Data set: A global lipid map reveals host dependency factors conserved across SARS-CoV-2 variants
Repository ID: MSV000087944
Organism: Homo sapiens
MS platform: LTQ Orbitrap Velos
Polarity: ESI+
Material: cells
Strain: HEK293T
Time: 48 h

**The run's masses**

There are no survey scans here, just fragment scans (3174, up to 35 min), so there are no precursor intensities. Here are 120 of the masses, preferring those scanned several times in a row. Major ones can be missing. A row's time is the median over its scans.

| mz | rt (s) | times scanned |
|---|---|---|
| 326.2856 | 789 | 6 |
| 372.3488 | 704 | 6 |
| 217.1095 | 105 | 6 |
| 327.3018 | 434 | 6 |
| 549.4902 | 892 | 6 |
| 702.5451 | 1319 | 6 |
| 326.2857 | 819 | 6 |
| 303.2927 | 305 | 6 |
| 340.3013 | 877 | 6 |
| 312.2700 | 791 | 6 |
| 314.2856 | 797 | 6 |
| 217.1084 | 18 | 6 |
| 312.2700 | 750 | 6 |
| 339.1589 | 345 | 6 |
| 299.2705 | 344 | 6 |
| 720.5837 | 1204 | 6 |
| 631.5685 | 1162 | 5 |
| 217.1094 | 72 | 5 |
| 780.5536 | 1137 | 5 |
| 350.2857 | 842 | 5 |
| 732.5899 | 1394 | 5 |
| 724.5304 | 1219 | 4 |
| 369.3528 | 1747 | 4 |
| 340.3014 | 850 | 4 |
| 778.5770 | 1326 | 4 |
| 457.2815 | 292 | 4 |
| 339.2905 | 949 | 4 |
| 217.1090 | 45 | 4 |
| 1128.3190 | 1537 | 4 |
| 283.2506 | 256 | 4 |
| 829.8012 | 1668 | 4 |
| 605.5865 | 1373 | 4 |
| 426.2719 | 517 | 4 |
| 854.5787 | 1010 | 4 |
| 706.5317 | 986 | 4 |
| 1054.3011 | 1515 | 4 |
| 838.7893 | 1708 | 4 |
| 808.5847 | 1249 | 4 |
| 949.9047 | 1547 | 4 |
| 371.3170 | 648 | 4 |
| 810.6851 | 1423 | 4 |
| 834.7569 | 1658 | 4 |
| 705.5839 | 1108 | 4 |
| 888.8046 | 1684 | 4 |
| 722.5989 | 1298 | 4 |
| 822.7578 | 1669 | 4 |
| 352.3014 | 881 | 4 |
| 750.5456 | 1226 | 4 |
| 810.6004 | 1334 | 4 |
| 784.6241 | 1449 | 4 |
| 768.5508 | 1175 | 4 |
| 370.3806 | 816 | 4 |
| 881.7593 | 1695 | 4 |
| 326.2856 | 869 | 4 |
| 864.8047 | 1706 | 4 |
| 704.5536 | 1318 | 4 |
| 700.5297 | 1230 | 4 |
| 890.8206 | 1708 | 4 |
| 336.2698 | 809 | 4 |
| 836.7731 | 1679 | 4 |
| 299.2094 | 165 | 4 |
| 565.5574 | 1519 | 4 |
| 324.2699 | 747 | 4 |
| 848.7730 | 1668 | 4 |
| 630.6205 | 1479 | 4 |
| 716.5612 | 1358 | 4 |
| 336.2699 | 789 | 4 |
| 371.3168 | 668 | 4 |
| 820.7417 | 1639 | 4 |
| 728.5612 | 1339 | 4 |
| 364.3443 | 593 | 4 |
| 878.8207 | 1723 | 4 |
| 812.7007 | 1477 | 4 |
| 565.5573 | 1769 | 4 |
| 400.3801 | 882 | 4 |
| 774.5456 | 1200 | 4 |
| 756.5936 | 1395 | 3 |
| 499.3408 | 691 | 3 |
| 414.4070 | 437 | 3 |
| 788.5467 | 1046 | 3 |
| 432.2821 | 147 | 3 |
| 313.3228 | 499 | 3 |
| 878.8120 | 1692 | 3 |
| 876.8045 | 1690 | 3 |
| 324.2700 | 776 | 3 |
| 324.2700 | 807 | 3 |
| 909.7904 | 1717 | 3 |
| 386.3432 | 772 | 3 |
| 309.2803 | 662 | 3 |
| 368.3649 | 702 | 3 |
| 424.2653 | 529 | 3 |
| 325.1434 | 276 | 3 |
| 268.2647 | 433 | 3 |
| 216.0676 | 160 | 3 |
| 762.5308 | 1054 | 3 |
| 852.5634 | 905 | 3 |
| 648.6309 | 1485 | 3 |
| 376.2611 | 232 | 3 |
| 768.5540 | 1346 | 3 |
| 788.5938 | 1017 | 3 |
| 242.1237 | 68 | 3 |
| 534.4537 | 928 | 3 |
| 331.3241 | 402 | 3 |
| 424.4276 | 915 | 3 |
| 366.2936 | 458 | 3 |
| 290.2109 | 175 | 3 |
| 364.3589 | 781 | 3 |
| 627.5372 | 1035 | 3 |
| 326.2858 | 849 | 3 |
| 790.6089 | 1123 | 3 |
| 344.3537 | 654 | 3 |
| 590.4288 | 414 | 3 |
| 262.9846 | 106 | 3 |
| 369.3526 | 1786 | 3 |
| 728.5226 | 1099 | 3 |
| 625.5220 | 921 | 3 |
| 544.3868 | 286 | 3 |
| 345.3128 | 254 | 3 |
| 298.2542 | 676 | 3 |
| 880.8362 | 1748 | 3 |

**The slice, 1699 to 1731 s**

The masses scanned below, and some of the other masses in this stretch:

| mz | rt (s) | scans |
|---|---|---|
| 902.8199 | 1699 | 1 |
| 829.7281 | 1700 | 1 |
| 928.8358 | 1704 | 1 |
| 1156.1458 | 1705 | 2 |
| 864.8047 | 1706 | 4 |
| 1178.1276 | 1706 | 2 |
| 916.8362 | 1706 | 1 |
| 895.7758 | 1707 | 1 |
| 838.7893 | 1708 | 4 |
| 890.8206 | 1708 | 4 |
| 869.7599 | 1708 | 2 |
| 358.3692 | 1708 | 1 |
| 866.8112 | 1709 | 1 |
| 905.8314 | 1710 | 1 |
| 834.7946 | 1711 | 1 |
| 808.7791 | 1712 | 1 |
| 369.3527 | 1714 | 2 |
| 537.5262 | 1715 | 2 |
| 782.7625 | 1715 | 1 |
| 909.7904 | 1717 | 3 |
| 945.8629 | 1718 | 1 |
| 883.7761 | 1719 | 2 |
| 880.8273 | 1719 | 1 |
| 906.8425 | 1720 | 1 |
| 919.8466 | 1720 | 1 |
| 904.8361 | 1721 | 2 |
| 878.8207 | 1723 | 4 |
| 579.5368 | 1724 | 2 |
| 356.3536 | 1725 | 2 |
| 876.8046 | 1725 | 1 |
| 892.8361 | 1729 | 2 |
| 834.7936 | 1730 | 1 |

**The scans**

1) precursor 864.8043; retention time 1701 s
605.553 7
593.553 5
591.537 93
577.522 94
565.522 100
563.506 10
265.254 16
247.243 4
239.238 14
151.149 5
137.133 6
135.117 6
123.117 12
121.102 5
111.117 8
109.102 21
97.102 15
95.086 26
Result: triacylglycerol; TG 51:1; C54H102O6; [M+NH4]+. Only the total of carbons and double bonds is known.
Annotated peaks:
- 605.553 = C39H73O4+
- 593.553 = C38H73O4+
- 591.537 = C38H71O4+
- 577.522 = C37H69O4+
- 565.522 = C36H69O4+
- 563.506 = C36H67O4+
- 265.254 = C18H33O+
- 247.243 = C18H31+
- 239.238 = C16H31O+
- 151.149 = C11H19+
- 137.133 = C10H17+
- 135.117 = C10H15+
- 123.117 = C9H15+
- 121.102 = C9H13+
- 111.117 = C8H15+
- 109.102 = C8H13+
- 97.102 = C7H13+
- 95.086 = C7H11+

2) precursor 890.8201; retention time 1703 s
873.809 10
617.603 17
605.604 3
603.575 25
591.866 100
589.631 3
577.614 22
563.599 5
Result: Tentative composition C56H108NO6+. Some main peaks are unassigned, so the spectrum may be mixed.

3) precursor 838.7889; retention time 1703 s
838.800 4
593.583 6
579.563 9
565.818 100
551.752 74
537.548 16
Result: Tentative composition C52H104NO6+. This scan alone may not settle the call. Some main peaks are unassigned, so the spectrum may be mixed.

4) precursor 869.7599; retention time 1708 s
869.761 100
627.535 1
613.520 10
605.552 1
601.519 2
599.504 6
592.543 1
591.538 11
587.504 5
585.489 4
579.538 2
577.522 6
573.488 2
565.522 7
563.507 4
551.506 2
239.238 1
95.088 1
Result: Comes out with scan 1, and together they fit one molecule, C54H102O6, as [M+NH4]+ there and [M+Na]+ here. The ion is then C54H102NaO6+.
Annotated peaks:
- 869.761 = C54H102NaO6+ precursor
- 627.535 = C39H72NaO4+
- 613.520 = C38H70NaO4+
- 601.519 = C37H70NaO4+
- 599.504 = C37H68NaO4+
- 591.538 = C38H71O4+
- 585.489 = C36H66NaO4+
- 579.538 = C37H71O4+
- 577.522 = C37H69O4+
- 573.488 = C35H66NaO4+
- 565.522 = C36H69O4+
- 563.507 = C36H67O4+
- 551.506 = C35H67O4+
- 239.238 = C16H31O+

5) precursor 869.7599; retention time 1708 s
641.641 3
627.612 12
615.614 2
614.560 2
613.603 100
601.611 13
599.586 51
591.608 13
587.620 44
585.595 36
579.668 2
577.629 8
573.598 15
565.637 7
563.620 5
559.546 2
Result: Appears at about the same time as scan 1, and together they fit one molecule, C54H102O6, as [M+NH4]+ there and [M+Na]+ here. Going by this scan only: Tentative composition C56H101O6+. This scan alone may not settle the call.

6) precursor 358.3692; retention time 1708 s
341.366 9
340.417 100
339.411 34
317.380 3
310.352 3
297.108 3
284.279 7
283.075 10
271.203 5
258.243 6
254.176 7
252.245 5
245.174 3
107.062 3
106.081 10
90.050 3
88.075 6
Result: Composition C22H48NO2+; not identified further.

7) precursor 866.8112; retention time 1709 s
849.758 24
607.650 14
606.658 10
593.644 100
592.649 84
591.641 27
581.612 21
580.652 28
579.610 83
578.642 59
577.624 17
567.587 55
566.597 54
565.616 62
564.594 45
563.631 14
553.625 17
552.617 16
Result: Tentative composition C54H106NO6+. The selected precursor is its M+2 isotope peak.

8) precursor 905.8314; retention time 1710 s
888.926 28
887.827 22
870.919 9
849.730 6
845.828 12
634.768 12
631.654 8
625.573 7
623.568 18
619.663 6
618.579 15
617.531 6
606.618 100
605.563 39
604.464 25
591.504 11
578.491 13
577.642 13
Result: Tentative composition C56H109N2O6+. Another ion of the same compound would help confirm this.

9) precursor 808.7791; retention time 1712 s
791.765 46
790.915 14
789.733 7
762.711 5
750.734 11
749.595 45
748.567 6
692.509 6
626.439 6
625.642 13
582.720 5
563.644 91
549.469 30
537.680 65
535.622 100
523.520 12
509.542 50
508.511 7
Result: Tentative composition C51H102NO5+.

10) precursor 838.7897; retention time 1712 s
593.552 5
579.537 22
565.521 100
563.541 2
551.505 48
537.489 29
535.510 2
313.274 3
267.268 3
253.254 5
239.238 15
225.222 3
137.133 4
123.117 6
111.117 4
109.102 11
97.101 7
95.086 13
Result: Level 3: TG 49:0 | C52H100O6 | [M+NH4]+.
Annotated peaks:
- 593.552 = C38H73O4+
- 579.537 = C37H71O4+
- 565.521 = C36H69O4+
- 551.505 = C35H67O4+
- 537.489 = C34H65O4+
- 253.254 = C17H33O+
- 239.238 = C16H31O+
- 123.117 = C9H15+
- 109.102 = C8H13+
- 97.101 = C7H13+
- 95.086 = C7H11+

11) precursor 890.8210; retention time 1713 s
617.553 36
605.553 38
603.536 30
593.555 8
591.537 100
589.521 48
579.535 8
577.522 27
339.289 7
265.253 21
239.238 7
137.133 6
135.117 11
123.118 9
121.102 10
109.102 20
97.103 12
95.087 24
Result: triacylglycerol; TG 53:2; C56H104O6; [M+NH4]+.
Annotated peaks:
- 617.553 = C40H73O4+
- 605.553 = C39H73O4+
- 603.536 = C39H71O4+
- 593.555 = C38H73O4+
- 591.537 = C38H71O4+
- 589.521 = C38H69O4+
- 579.535 = C37H71O4+
- 577.522 = C37H69O4+
- 265.253 = C18H33O+
- 239.238 = C16H31O+
- 137.133 = C10H17+
- 135.117 = C10H15+
- 123.118 = C9H15+
- 121.102 = C9H13+
- 109.102 = C8H13+

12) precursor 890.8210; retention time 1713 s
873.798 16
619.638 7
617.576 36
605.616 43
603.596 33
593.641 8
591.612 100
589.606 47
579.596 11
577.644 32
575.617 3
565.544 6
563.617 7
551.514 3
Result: Composition C56H108NO6+; not identified further. (p = 0.92).
Annotated peaks:
- 591.612 = C40H79O2+
- 563.617 = C39H79O+

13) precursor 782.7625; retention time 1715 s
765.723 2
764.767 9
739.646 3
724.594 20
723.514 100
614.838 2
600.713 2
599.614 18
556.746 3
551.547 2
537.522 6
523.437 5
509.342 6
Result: Tentative composition C49H100NO5+. This scan alone may not settle the call. Some main peaks are unassigned, so the spectrum may be mixed.

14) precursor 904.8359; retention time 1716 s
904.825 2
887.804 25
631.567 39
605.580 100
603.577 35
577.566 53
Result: Composition C57H110NO6+; not identified further. This scan alone may not settle the call.

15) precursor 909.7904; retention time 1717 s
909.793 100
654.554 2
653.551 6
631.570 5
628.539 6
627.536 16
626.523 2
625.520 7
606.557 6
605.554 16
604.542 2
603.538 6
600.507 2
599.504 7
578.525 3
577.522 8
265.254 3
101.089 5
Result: C57H106NaO6+; most likely C57H106O6 as [M+Na]+. No structure assigned. (p = 0.95). Likely class: Glycerolipids.
Annotated peaks:
- 909.793 = C57H106NaO6+ precursor
- 653.551 = C41H74NaO4+
- 631.570 = C41H75O4+
- 625.520 = C39H70NaO4+
- 605.554 = C39H73O4+
- 603.538 = C39H71O4+
- 577.522 = C37H69O4+
- 265.254 = C18H33O+

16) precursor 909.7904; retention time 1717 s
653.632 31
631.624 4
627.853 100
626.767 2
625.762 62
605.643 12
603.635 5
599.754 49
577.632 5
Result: Composition C57H106NaO6+; not identified further. This scan alone may not settle the call.

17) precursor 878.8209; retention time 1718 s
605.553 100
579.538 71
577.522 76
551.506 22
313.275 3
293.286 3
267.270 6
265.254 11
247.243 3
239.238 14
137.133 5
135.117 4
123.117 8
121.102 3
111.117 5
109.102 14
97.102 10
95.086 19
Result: triacylglycerol; TG 52:1; C55H104O6; [M+NH4]+.
Annotated peaks:
- 605.553 = C39H73O4+
- 579.538 = C37H71O4+
- 577.522 = C37H69O4+
- 551.506 = C35H67O4+
- 267.270 = C18H35O+
- 265.254 = C18H33O+
- 239.238 = C16H31O+
- 137.133 = C10H17+
- 135.117 = C10H15+
- 123.117 = C9H15+
- 111.117 = C8H15+
- 109.102 = C8H13+
- 97.102 = C7H13+
- 95.086 = C7H11+

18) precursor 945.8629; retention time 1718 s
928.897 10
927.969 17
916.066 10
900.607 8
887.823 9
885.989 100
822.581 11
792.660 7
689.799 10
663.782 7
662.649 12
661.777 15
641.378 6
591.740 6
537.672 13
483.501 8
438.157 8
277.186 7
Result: Tentative composition C59H113N2O6+. Another ion of the same compound would help confirm this.

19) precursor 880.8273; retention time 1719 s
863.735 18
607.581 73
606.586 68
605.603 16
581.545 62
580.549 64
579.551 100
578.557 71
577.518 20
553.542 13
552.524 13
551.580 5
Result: Composition C55H108NO6+; not identified further. The selected precursor is its M+2 isotope peak.

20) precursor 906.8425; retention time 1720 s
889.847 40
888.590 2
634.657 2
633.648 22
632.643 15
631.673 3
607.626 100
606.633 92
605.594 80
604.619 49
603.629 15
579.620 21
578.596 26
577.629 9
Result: Composition C57H110NO6+; not identified further. The selected precursor is its M+2 isotope peak.

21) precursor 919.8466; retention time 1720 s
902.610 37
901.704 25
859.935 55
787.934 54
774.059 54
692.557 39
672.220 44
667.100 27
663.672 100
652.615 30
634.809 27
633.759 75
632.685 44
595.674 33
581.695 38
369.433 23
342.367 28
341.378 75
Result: Tentative composition C57H111N2O6+. Another ion of the same compound would help confirm this.

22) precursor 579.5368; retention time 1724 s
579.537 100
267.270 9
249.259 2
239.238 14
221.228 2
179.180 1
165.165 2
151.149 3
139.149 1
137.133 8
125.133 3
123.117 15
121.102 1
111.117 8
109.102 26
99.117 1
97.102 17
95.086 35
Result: Composition C37H71O4+; not identified further. (p = 1.00). Likely class: Glycerolipids.
Annotated peaks:
- 579.537 = C37H71O4+ precursor
- 267.270 = C18H35O+
- 249.259 = C18H33+
- 239.238 = C16H31O+
- 221.228 = C16H29+
- 165.165 = C12H21+
- 151.149 = C11H19+
- 137.133 = C10H17+
- 125.133 = C9H17+
- 123.117 = C9H15+
- 111.117 = C8H15+
- 109.102 = C8H13+
- 97.102 = C7H13+
- 95.086 = C7H11+

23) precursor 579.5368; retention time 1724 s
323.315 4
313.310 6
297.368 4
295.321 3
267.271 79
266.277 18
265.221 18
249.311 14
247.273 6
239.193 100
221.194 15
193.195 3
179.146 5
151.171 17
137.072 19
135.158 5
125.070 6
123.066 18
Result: Composition C37H71O4+; not identified further. This scan alone may not settle the call. Some main peaks are unassigned, so the spectrum may be mixed.

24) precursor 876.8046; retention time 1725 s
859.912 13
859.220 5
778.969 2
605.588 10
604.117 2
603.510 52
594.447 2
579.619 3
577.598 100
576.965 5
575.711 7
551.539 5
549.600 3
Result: Tentative composition C55H106NO6+.

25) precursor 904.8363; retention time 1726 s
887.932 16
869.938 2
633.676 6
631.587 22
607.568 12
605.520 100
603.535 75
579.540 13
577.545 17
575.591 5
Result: Comes out with scan 15, and the two masses fit one molecule, C57H106O6, as [M+Na]+ there and [M+NH4]+ here. Level 3: TG 54:2 | C57H106O6 | [M+NH4]+.
Annotated peaks:
- 607.568 = C39H75O4+

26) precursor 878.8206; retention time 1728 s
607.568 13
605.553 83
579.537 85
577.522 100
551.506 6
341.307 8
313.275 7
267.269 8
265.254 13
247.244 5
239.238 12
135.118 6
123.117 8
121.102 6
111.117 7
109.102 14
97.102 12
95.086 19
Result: Lipid: TG 52:1 (C55H104O6, [M+NH4]+).
Annotated peaks:
- 607.568 = C39H75O4+
- 605.553 = C39H73O4+
- 579.537 = C37H71O4+
- 577.522 = C37H69O4+
- 551.506 = C35H67O4+
- 341.307 = C21H41O3+
- 313.275 = C19H37O3+
- 267.269 = C18H35O+
- 265.254 = C18H33O+
- 247.244 = C18H31+
- 239.238 = C16H31O+
- 135.118 = C10H15+
- 123.117 = C9H15+
- 121.102 = C9H13+
- 111.117 = C8H15+
- 109.102 = C8H13+
- 97.102 = C7H13+
- 95.086 = C7H11+

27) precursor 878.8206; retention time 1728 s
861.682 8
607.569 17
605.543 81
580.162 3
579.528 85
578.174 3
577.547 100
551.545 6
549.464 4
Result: Composition C55H108NO6+; not identified further. This scan alone may not settle the call.

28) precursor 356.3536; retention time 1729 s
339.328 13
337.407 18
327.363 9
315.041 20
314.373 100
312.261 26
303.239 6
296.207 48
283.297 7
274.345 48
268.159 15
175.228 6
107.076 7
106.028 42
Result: Composition C22H46NO2+; not identified further.

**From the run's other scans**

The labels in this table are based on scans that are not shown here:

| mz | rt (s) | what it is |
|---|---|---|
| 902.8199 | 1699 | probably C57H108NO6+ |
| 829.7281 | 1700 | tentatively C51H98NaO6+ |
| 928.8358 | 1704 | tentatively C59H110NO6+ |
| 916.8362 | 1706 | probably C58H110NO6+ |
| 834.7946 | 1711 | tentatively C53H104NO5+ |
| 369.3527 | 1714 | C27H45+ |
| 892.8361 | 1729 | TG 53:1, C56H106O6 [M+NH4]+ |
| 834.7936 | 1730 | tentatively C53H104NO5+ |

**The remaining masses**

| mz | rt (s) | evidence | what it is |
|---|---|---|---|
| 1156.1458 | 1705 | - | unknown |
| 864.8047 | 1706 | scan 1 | TG 51:1, C54H102O6 [M+NH4]+ |
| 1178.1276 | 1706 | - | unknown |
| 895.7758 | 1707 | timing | probably [M+Na]+ of the molecule that gives 890.8206 (TG 53:2) |
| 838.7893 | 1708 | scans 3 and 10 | TG 49:0, C52H100O6 [M+NH4]+ |
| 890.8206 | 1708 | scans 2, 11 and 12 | TG 53:2, C56H104O6 [M+NH4]+ |
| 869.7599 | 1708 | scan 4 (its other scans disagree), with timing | probably [M+Na]+ of the molecule that gives 864.8047 (TG 51:1) |
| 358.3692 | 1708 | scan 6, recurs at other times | probably C22H48NO2+ (perhaps background, or a peak's tail) |
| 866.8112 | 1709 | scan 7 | perhaps an isotope peak of C54H106NO6+ |
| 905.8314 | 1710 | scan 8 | tentatively C56H109N2O6+ |
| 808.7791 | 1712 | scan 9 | tentatively C51H102NO5+ |
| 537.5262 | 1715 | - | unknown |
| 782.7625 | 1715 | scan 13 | tentatively C49H100NO5+ (the spectrum may be mixed) |
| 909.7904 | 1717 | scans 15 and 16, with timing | probably [M+Na]+ of the molecule that gives 904.8361 (TG 54:2) |
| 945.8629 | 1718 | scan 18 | tentatively C59H113N2O6+ |
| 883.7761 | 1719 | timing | probably [M+Na]+ of the molecule that gives 878.8207 (TG 52:1) |
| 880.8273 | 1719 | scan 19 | perhaps an isotope peak of C55H108NO6+ |
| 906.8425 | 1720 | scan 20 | perhaps an isotope peak of C57H110NO6+ |
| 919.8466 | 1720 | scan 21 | tentatively C57H111N2O6+ |
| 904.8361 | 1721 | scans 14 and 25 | TG 54:2, C57H106O6 [M+NH4]+ |
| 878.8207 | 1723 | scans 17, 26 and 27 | TG 52:1, C55H104O6 [M+NH4]+ |
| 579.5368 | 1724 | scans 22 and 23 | C37H71O4+ |
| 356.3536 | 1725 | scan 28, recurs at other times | probably C22H46NO2+ (perhaps background, or a peak's tail) |
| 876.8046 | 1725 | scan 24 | tentatively C55H106NO6+ |

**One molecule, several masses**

- At 1706 s, 2 masses probably come from one molecule, TG 51:1 (C54H102O6): 864.8047 [M+NH4]+ and 869.7599 [M+Na]+.
- At 1708 s, 2 masses probably come from one molecule, TG 53:2 (C56H104O6): 890.8206 [M+NH4]+ and 895.7758 [M+Na]+.
- At 1721 s, 2 masses probably come from one molecule, TG 54:2 (C57H106O6): 904.8361 [M+NH4]+ and 909.7904 [M+Na]+.
- At 1723 s, 2 masses probably come from one molecule, TG 52:1 (C55H104O6): 878.8207 [M+NH4]+ and 883.7761 [M+Na]+.